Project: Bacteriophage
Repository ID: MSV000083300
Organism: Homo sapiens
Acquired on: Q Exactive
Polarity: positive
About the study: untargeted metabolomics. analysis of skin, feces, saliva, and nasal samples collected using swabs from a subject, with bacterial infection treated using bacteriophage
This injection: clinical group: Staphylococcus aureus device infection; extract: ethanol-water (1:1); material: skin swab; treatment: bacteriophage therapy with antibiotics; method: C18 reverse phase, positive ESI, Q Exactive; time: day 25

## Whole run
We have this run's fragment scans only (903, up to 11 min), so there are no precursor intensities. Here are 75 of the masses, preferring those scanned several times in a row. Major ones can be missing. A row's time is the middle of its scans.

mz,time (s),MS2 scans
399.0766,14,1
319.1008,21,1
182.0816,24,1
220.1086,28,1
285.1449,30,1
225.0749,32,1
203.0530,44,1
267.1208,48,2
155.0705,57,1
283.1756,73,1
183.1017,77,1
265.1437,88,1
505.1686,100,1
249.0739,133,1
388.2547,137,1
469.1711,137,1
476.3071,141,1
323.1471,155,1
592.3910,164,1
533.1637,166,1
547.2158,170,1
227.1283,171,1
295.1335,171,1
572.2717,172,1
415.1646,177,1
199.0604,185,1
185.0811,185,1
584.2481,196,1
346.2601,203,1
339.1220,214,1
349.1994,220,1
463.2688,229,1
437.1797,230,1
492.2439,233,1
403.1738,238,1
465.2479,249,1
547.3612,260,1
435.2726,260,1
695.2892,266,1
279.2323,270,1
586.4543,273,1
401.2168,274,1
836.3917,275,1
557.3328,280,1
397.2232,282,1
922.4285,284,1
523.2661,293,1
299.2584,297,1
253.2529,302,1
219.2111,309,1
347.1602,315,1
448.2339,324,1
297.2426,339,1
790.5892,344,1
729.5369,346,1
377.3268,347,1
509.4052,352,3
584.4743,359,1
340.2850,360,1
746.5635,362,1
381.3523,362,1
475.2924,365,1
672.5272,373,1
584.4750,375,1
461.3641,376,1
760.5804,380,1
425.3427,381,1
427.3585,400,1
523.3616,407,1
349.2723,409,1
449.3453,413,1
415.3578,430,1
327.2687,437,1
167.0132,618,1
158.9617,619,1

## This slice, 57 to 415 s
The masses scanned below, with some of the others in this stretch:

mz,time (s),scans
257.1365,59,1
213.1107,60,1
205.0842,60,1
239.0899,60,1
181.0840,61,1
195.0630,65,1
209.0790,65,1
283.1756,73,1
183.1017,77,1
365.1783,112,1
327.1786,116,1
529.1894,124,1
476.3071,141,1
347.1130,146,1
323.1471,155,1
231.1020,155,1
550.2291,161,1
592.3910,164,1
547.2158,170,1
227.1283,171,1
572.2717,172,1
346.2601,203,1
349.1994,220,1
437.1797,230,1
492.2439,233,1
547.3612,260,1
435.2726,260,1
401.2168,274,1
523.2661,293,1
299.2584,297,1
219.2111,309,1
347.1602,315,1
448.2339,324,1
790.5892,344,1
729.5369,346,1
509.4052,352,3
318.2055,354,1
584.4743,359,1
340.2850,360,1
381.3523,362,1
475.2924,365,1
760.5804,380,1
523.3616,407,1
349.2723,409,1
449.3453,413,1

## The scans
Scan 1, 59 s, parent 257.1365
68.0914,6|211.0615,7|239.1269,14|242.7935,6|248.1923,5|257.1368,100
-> Tentative composition C11H22NaO5+. A better scan would help confirm this.

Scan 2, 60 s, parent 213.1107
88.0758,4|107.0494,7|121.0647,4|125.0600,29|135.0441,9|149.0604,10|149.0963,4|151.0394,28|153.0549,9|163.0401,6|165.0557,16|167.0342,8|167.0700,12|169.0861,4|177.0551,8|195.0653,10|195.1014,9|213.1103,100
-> Neutral losses: H2O to 195.1014, C2H6O to 167.0700. Fragments with one fitting formula: 153.0549 C8H9O3+, 149.0963 C10H13O+, 125.0600 C7H9O2+, 121.0647 C8H9O+, 107.0494 C7H7O+, 88.0758 C4H10NO+.

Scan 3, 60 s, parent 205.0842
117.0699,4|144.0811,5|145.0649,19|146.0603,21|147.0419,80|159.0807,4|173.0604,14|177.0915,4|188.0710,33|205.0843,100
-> Tentative composition C10H14NaO3+. A better scan would help confirm this. Estimated probability 0.74.
Peaks:
117.0699 = C9H9+
145.0649 = C10H9O+
147.0419 = C7H8NaO2+ loss of C3H6O
205.0843 = C10H14NaO3+ precursor

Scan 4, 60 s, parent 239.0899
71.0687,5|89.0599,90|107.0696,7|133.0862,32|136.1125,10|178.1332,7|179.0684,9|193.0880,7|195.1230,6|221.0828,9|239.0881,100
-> Ion C10H16NaO5+, likely [M+Na]+ of C10H16O5; structure open. A better scan would help confirm this. Estimated probability 0.85.
Peaks:
89.0599 = C4H9O2+
107.0696 = C4H11O3+
133.0862 = C6H13O3+
179.0684 = C8H12NaO3+ loss of C2H4O2
239.0881 = C10H16NaO5+ precursor

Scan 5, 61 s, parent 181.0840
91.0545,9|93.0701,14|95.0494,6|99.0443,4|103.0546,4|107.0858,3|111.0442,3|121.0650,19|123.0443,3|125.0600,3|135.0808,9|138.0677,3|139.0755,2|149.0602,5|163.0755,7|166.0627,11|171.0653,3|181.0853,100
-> Tentative composition C8H14NaO3+. The call may need more than this one scan. Estimated probability 0.72.
Peaks:
91.0545 = C7H7+
93.0701 = C7H9+
95.0494 = C6H7O+
99.0443 = C5H7O2+ loss of C3H7NaO
103.0546 = C8H7+
107.0858 = C8H11+
111.0442 = C6H7O2+
121.0650 = C8H9O+
125.0600 = C7H9O2+
139.0755 = C8H11O2+
181.0853 = C8H14NaO3+ precursor

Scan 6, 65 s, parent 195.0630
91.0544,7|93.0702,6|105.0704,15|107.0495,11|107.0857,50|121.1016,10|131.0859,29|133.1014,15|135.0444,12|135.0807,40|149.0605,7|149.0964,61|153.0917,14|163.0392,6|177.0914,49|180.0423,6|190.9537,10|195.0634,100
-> Tentative composition C8H12NaO4+.

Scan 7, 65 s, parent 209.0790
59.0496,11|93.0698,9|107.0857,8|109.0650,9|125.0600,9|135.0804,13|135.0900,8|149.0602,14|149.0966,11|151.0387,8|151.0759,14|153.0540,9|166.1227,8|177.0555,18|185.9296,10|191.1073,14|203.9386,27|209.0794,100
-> Tentative composition C9H14NaO4+. A better scan would help confirm this.

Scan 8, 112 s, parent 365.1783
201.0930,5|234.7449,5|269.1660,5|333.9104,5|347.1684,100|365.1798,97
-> Formula C21H21FN4O ([M+H]+), rings plus double bonds: 13. No structure assigned.
Peaks:
269.1660 = C17H21N2O+ loss of C4HFN2
347.1684 = C21H20FN4+ loss of H2O
365.1798 = C21H22FN4O+ precursor

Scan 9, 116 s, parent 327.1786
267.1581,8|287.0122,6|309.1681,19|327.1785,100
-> Composition C15H28NaO6+; not identified further. Estimated probability 0.95.
Peaks:
267.1581 = C13H24NaO4+ loss of C2H4O2
309.1681 = C15H26NaO5+ loss of H2O
327.1785 = C15H28NaO6+ precursor

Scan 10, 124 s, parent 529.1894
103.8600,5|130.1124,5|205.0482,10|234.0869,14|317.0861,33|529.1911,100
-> Ion C22H34NaO13+, likely [M+Na]+ of C22H34O13; structure open. Estimated probability 0.96.
Peaks:
205.0482 = C9H10NaO4+
234.0869 = C11H15NaO4+•
317.0861 = C11H18NaO9+
529.1911 = C22H34NaO13+ precursor

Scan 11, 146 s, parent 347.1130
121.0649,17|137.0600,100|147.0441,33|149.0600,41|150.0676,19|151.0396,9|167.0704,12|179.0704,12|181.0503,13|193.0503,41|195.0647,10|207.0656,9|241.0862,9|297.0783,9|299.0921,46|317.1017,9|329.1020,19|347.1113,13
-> Composition C18H19O7+; not identified further. Estimated probability 1.00.
Possible structures for C18H20O8 [M+H-H2O]+ (probability):
guaiacylglycerol-beta-vanillic acid ether, COc1cc(C(O)C(CO)Oc2ccc(C(=O)O)cc2OC)ccc1O: 10%
not listed: 90%
Peaks:
121.0649 = C8H9O+
137.0600 = C8H9O2+
147.0441 = C9H7O2+
149.0600 = C9H9O2+
150.0676 = C9H10O2+•
151.0396 = C8H7O3+
167.0704 = C9H11O3+
179.0704 = C10H11O3+
181.0503 = C9H9O4+
193.0503 = C10H9O4+
195.0647 = C10H11O4+
207.0656 = C11H11O4+
241.0862 = C15H13O3+
299.0921 = C17H15O5+ loss of CH4O2
317.1017 = C17H17O6+ loss of CH2O
329.1020 = C18H17O6+ loss of H2O
347.1113 = C18H19O7+ precursor

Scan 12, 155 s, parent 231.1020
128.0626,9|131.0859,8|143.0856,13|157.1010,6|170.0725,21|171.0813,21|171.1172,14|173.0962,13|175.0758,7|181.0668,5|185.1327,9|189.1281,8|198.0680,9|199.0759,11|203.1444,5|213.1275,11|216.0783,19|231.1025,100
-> Composition C14H15O3+; not identified further. Estimated probability 1.00.
Peaks:
128.0626 = C10H8+•
131.0859 = C10H11+
143.0856 = C11H11+ loss of C3H4O3
157.1010 = C12H13+ loss of C2H2O3
170.0725 = C12H10O+•
171.0813 = C12H11O+ loss of C2H4O2
173.0962 = C12H13O+ loss of C2H2O2
175.0758 = C11H11O2+ loss of C3H4O
198.0680 = C13H10O2+•
199.0759 = C13H11O2+ loss of CH4O
216.0783 = C13H12O3+•
231.1025 = C14H15O3+ precursor

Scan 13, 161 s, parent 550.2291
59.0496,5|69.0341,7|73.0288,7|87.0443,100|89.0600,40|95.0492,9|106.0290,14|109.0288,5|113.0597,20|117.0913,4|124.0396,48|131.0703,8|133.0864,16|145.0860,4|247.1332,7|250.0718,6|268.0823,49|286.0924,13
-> Composition C27H36NO11+; not identified further. Estimated probability 0.98.
Peaks:
59.0496 = C3H7O+
69.0341 = C4H5O+
73.0288 = C3H5O2+
87.0443 = C4H7O2+
89.0600 = C4H9O2+
95.0492 = C6H7O+
106.0290 = C6H4NO+
109.0288 = C6H5O2+
113.0597 = C6H9O2+
117.0913 = C6H13O2+
124.0396 = C6H6NO2+
131.0703 = C6H11O3+
133.0864 = C6H13O3+
145.0860 = C7H13O3+
247.1332 = C15H19O3+
250.0718 = C12H12NO5+
268.0823 = C12H14NO6+
286.0924 = C12H16NO7+

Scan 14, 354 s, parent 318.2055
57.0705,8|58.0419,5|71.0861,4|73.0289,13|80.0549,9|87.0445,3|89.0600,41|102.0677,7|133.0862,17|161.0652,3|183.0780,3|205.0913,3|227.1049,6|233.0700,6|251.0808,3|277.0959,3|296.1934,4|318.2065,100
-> Tentative composition C19H28NO3+. Estimated probability 0.69.
Peaks:
57.0705 = C4H9+
71.0861 = C5H11+
73.0289 = C3H5O2+
87.0445 = C4H7O2+
318.2065 = C19H28NO3+ precursor

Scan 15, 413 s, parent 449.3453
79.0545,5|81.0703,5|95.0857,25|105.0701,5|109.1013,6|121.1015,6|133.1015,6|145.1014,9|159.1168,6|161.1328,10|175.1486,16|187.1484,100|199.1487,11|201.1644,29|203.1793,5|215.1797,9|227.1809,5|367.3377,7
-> Fragments with one fitting formula: 161.1328 C12H17+, 159.1168 C12H15+, 145.1014 C11H13+, 133.1015 C10H13+, 121.1015 C9H13+, 109.1013 C8H13+, 95.0857 C7H11+, 81.0703 C6H9+, 79.0545 C6H7+. Tentative formulas, best first: C28H49O2S+ 0.13.

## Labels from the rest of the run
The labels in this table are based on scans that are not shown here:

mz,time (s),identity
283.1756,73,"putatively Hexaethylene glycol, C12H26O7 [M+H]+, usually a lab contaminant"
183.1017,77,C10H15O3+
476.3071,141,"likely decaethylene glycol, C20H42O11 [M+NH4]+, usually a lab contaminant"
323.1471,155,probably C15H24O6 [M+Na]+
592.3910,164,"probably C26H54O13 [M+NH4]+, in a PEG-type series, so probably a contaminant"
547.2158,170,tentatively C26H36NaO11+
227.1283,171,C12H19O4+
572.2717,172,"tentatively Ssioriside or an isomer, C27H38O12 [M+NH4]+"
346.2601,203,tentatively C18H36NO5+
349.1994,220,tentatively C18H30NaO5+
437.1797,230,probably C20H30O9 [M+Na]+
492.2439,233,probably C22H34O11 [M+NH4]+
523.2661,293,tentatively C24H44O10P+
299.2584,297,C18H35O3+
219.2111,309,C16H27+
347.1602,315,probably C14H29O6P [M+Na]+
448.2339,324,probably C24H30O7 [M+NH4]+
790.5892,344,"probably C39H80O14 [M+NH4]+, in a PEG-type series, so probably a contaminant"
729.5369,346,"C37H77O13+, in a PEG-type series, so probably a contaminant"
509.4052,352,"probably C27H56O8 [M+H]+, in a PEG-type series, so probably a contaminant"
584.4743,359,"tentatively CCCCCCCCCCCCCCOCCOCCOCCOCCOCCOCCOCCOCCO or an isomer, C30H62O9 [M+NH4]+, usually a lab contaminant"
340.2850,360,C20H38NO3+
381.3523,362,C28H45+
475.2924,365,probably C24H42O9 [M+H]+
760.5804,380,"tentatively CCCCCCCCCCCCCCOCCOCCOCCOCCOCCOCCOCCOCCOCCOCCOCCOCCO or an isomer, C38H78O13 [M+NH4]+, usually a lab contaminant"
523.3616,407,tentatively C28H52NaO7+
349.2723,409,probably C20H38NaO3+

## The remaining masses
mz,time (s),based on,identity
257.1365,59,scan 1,tentatively C11H22NaO5+
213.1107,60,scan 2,unlabelled
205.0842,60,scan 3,tentatively C10H14NaO3+
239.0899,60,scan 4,probably C10H16O5 [M+Na]+
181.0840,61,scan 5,tentatively C8H14NaO3+
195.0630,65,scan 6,tentatively C8H12NaO4+
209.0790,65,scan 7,tentatively C9H14NaO4+
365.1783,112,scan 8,probably C21H21FN4O [M+H]+
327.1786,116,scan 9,C15H28NaO6+
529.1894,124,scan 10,probably C22H34O13 [M+Na]+
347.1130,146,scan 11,C18H19O7+
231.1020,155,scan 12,C14H15O3+
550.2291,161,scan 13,C27H36NO11+
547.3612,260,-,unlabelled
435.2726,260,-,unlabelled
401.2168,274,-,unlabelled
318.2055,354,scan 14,tentatively C19H28NO3+
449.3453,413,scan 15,unlabelled